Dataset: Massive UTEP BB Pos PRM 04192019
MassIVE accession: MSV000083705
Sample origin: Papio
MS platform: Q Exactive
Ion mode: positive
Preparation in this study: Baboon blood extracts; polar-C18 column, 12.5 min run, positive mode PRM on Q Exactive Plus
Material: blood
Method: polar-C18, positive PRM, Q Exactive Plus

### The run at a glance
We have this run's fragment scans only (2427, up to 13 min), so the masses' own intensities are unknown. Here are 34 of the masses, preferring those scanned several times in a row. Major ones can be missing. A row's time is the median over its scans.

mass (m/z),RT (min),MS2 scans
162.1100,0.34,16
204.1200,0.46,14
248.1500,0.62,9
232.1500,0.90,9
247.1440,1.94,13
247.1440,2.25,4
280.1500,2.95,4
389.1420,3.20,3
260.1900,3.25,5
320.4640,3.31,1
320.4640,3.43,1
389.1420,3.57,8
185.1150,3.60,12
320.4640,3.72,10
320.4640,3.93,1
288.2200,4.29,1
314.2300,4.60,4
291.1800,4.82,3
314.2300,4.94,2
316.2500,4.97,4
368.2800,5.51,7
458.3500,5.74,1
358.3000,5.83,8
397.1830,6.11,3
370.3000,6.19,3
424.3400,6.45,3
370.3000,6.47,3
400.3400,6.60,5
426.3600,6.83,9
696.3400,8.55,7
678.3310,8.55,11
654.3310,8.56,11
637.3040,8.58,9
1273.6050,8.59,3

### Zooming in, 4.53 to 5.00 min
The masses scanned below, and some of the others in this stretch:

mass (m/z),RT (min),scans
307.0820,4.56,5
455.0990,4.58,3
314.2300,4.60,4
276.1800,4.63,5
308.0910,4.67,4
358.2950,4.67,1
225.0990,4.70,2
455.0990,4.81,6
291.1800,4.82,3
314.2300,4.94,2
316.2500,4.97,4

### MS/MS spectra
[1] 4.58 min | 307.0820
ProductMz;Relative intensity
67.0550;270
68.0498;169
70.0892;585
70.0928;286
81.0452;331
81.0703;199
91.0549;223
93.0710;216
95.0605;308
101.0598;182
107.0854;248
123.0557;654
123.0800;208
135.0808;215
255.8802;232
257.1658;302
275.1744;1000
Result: Best ion formula, uncertain: C16H11N4O3+. The call may need more than this one scan.

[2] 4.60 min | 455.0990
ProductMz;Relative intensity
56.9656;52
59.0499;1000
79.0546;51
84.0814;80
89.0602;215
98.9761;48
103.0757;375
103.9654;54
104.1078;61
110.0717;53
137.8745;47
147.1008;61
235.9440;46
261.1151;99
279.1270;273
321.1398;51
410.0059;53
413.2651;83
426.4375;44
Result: Low-mass fragments fit 104.1078 C5H14NO+, 89.0602 C4H9O2+, 84.0814 C5H10N+, 79.0546 C6H7+, 59.0499 C3H7O+.

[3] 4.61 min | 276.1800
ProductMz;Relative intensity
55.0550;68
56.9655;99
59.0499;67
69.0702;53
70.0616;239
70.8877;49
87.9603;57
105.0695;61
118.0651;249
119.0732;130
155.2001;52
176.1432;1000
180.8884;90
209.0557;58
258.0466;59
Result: Best ion formula, uncertain: C13H26NO5+. A better scan would help confirm this.
Assigned peaks: 55.0550 = C4H7+; 59.0499 = C3H7O+; 69.0702 = C5H9+; 105.0695 = C8H9+; 118.0651 = C8H8N+; 176.1432 = C12H18N+

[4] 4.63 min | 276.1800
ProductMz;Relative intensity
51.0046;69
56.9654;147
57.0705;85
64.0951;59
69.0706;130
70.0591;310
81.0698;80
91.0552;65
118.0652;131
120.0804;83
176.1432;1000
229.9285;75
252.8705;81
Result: Best ion formula, uncertain: C13H26NO5+. A better scan would help confirm this.
Assigned peaks: 57.0705 = C4H9+; 69.0706 = C5H9+; 81.0698 = C6H9+; 91.0552 = C7H7+; 118.0652 = C8H8N+; 120.0804 = C8H10N+; 176.1432 = C12H18N+

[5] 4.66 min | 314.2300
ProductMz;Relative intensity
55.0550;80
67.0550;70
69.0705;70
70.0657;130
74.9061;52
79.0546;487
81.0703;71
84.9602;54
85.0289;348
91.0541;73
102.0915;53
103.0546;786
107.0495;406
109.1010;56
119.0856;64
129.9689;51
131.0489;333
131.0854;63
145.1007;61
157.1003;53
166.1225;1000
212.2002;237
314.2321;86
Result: Best ion formula, uncertain: C17H32NO4+. Class: Fatty Acyls. A better scan would help confirm this.
Assigned peaks: 55.0550 = C4H7+; 67.0550 = C5H7+; 69.0705 = C5H9+; 70.0657 = C4H8N+; 79.0546 = C6H7+; 81.0703 = C6H9+; 85.0289 = C4H5O2+; 91.0541 = C7H7+; 102.0915 = C5H12NO+; 103.0546 = C8H7+; 107.0495 = C7H7O+; 109.1010 = C8H13+; 119.0856 = C9H11+; 131.0489 = C9H7O+; 131.0854 = C10H11+; 145.1007 = C11H13+; 157.1003 = C12H13+; 166.1225 = C10H16NO+; 212.2002 = C13H26NO+; 314.2321 = C17H32NO4+ precursor

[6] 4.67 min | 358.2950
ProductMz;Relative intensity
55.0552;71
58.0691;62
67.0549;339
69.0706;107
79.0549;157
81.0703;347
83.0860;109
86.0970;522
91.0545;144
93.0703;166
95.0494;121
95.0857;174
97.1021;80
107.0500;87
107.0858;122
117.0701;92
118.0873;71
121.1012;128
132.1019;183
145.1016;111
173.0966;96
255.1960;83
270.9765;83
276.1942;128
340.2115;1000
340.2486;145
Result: Best ion formula, uncertain: C20H40NO4+. A better scan would help confirm this.
Assigned peaks: 55.0552 = C4H7+; 67.0549 = C5H7+; 69.0706 = C5H9+; 79.0549 = C6H7+; 81.0703 = C6H9+; 83.0860 = C6H11+; 86.0970 = C5H12N+; 91.0545 = C7H7+; 93.0703 = C7H9+; 95.0494 = C6H7O+; 95.0857 = C7H11+; 97.1021 = C7H13+; 107.0500 = C7H7O+; 107.0858 = C8H11+; 117.0701 = C9H9+; 118.0873 = C5H12NO2+; 121.1012 = C9H13+; 132.1019 = C6H14NO2+; 145.1016 = C11H13+; 173.0966 = C12H13O+; 255.1960 = C15H27O3+

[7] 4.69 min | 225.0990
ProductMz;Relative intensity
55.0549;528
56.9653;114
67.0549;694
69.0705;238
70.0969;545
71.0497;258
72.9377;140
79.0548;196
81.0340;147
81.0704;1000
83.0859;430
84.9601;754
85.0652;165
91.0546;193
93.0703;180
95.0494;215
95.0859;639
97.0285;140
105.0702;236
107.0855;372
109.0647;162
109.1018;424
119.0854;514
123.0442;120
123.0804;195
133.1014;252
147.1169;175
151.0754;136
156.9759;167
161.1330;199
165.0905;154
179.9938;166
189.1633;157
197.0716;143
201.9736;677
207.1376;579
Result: Low-mass fragments fit 133.1014 C10H13+, 109.1018 C8H13+, 105.0702 C8H9+, 95.0859 C7H11+, 93.0703 C7H9+, 91.0546 C7H7+, 83.0859 C6H11+, 81.0704 C6H9+, 79.0548 C6H7+, 69.0705 C5H9+, 67.0549 C5H7+, 55.0549 C4H7+.

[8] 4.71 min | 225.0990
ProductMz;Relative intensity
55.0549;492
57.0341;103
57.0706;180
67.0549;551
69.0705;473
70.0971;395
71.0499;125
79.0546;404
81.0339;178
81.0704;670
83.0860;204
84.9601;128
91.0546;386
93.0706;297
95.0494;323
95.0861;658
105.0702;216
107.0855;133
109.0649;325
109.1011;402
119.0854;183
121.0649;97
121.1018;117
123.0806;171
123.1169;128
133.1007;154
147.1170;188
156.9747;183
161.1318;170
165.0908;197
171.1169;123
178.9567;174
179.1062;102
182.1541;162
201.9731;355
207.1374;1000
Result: Low-mass fragments fit 121.1018 C9H13+, 105.0702 C8H9+, 95.0861 C7H11+, 93.0706 C7H9+, 91.0546 C7H7+, 83.0860 C6H11+, 81.0704 C6H9+, 79.0546 C6H7+, 69.0705 C5H9+, 67.0549 C5H7+, 57.0706 C4H9+, 57.0341 C3H5O+, 55.0549 C4H7+.

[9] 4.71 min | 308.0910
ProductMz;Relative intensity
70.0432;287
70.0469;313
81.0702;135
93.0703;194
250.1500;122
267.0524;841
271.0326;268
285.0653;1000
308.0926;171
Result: Low-mass fragments fit 93.0703 C7H9+, 81.0702 C6H9+.

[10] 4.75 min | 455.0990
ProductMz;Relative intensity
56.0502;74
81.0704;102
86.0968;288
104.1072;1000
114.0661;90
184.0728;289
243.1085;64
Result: Low-mass fragments fit 104.1072 C5H14NO+, 86.0968 C5H12N+, 81.0704 C6H9+, 56.0502 C3H6N+.

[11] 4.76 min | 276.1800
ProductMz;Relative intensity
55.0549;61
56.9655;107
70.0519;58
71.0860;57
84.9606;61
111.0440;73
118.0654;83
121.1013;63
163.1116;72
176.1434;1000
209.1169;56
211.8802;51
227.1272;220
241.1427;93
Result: Best ion formula, uncertain: C13H26NO5+. A better scan would help confirm this.
Assigned peaks: 55.0549 = C4H7+; 71.0860 = C5H11+; 111.0440 = C6H7O2+; 118.0654 = C8H8N+; 121.1013 = C9H13+; 163.1116 = C11H15O+; 176.1434 = C12H18N+; 209.1169 = C12H17O3+; 227.1272 = C12H19O4+; 241.1427 = C13H21O4+

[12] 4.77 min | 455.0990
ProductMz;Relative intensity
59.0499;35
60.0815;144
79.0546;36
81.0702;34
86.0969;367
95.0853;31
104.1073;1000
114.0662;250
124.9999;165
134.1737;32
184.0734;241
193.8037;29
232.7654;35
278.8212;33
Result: Low-mass fragments fit 104.1073 C5H14NO+, 86.0969 C5H12N+, 60.0815 C3H10N+.

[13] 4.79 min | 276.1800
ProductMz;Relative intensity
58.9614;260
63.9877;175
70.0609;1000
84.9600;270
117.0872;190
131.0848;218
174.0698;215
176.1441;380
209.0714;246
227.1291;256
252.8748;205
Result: Best ion formula, uncertain: C13H26NO5+. A better scan would help confirm this. Some main peaks are unassigned, so the spectrum may be mixed.

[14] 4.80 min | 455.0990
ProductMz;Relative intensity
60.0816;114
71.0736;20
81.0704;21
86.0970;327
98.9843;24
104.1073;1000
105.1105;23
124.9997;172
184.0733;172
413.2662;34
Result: Low-mass fragments fit 104.1073 C5H14NO+, 86.0970 C5H12N+, 60.0816 C3H10N+.

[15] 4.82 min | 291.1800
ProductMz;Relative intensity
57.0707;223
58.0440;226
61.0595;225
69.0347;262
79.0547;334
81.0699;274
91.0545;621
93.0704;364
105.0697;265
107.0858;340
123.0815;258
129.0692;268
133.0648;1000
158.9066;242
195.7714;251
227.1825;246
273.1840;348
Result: C14H27O6+; most likely C14H26O6 as [M+H]+. No structure assigned. A better scan would help confirm this.
Ranked candidates for C14H26O6 [M+H]+: 6-[2-(2-butoxyethoxy)ethoxy]-6-oxohexanoic acid, CCCCOCCOCCOC(=O)CCCCC(=O)O, p=0.38; something else, p=0.62
Assigned peaks: 57.0707 = C4H9+; 69.0347 = C4H5O+; 79.0547 = C6H7+; 81.0699 = C6H9+; 91.0545 = C7H7+; 93.0704 = C7H9+; 105.0697 = C8H9+; 107.0858 = C8H11+; 123.0815 = C8H11O+; 129.0692 = C10H9+; 133.0648 = C9H9O+

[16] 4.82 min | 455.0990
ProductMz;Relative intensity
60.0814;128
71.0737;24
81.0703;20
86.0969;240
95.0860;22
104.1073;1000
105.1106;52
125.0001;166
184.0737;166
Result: Low-mass fragments fit 104.1073 C5H14NO+, 86.0969 C5H12N+, 60.0814 C3H10N+.

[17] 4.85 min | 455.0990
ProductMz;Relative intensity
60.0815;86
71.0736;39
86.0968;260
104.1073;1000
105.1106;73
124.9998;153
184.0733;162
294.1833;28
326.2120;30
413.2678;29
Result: Low-mass fragments fit 104.1073 C5H14NO+, 86.0968 C5H12N+, 60.0815 C3H10N+.

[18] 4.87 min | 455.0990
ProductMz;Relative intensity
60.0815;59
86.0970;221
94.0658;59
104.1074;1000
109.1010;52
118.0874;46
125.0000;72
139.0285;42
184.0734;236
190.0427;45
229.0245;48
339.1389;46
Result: Low-mass fragments fit 104.1074 C5H14NO+, 94.0658 C6H8N+, 86.0970 C5H12N+, 60.0815 C3H10N+.

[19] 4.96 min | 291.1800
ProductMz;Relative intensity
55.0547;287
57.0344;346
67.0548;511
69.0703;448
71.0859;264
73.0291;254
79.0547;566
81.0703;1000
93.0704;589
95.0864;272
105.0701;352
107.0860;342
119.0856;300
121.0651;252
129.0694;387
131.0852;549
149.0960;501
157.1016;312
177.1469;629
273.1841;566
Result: C14H27O6+; most likely C14H26O6 as [M+H]+. No structure assigned. A better scan would help confirm this.
Ranked candidates for C14H26O6 [M+H]+: 6-[2-(2-butoxyethoxy)ethoxy]-6-oxohexanoic acid, CCCCOCCOCCOC(=O)CCCCC(=O)O, p=0.42; something else, p=0.58
Assigned peaks: 55.0547 = C4H7+; 57.0344 = C3H5O+; 67.0548 = C5H7+; 69.0703 = C5H9+; 71.0859 = C5H11+; 73.0291 = C3H5O2+; 79.0547 = C6H7+; 81.0703 = C6H9+; 93.0704 = C7H9+; 95.0864 = C7H11+; 105.0701 = C8H9+; 107.0860 = C8H11+; 119.0856 = C9H11+; 121.0651 = C8H9O+; 129.0694 = C10H9+; 131.0852 = C10H11+; 149.0960 = C10H13O+; 157.1016 = C12H13+

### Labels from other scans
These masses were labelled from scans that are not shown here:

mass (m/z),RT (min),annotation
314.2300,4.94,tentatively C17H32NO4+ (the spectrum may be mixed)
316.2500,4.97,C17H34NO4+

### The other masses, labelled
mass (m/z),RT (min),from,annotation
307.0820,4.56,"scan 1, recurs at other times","tentatively C16H11N4O3+ (perhaps background, or a peak's tail)"
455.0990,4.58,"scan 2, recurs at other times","unlabelled (perhaps background, or a peak's tail)"
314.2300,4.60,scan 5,tentatively C17H32NO4+
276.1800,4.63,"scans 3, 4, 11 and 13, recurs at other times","tentatively C13H26NO5+ (perhaps background, or a peak's tail)"
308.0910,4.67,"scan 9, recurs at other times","unlabelled (perhaps background, or a peak's tail)"
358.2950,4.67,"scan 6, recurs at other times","tentatively C20H40NO4+ (perhaps background, or a peak's tail)"
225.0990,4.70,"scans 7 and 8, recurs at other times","unlabelled (perhaps background, or a peak's tail)"
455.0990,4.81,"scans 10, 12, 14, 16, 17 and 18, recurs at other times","unlabelled (perhaps background, or a peak's tail)"
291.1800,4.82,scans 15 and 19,probably C14H26O6 [M+H]+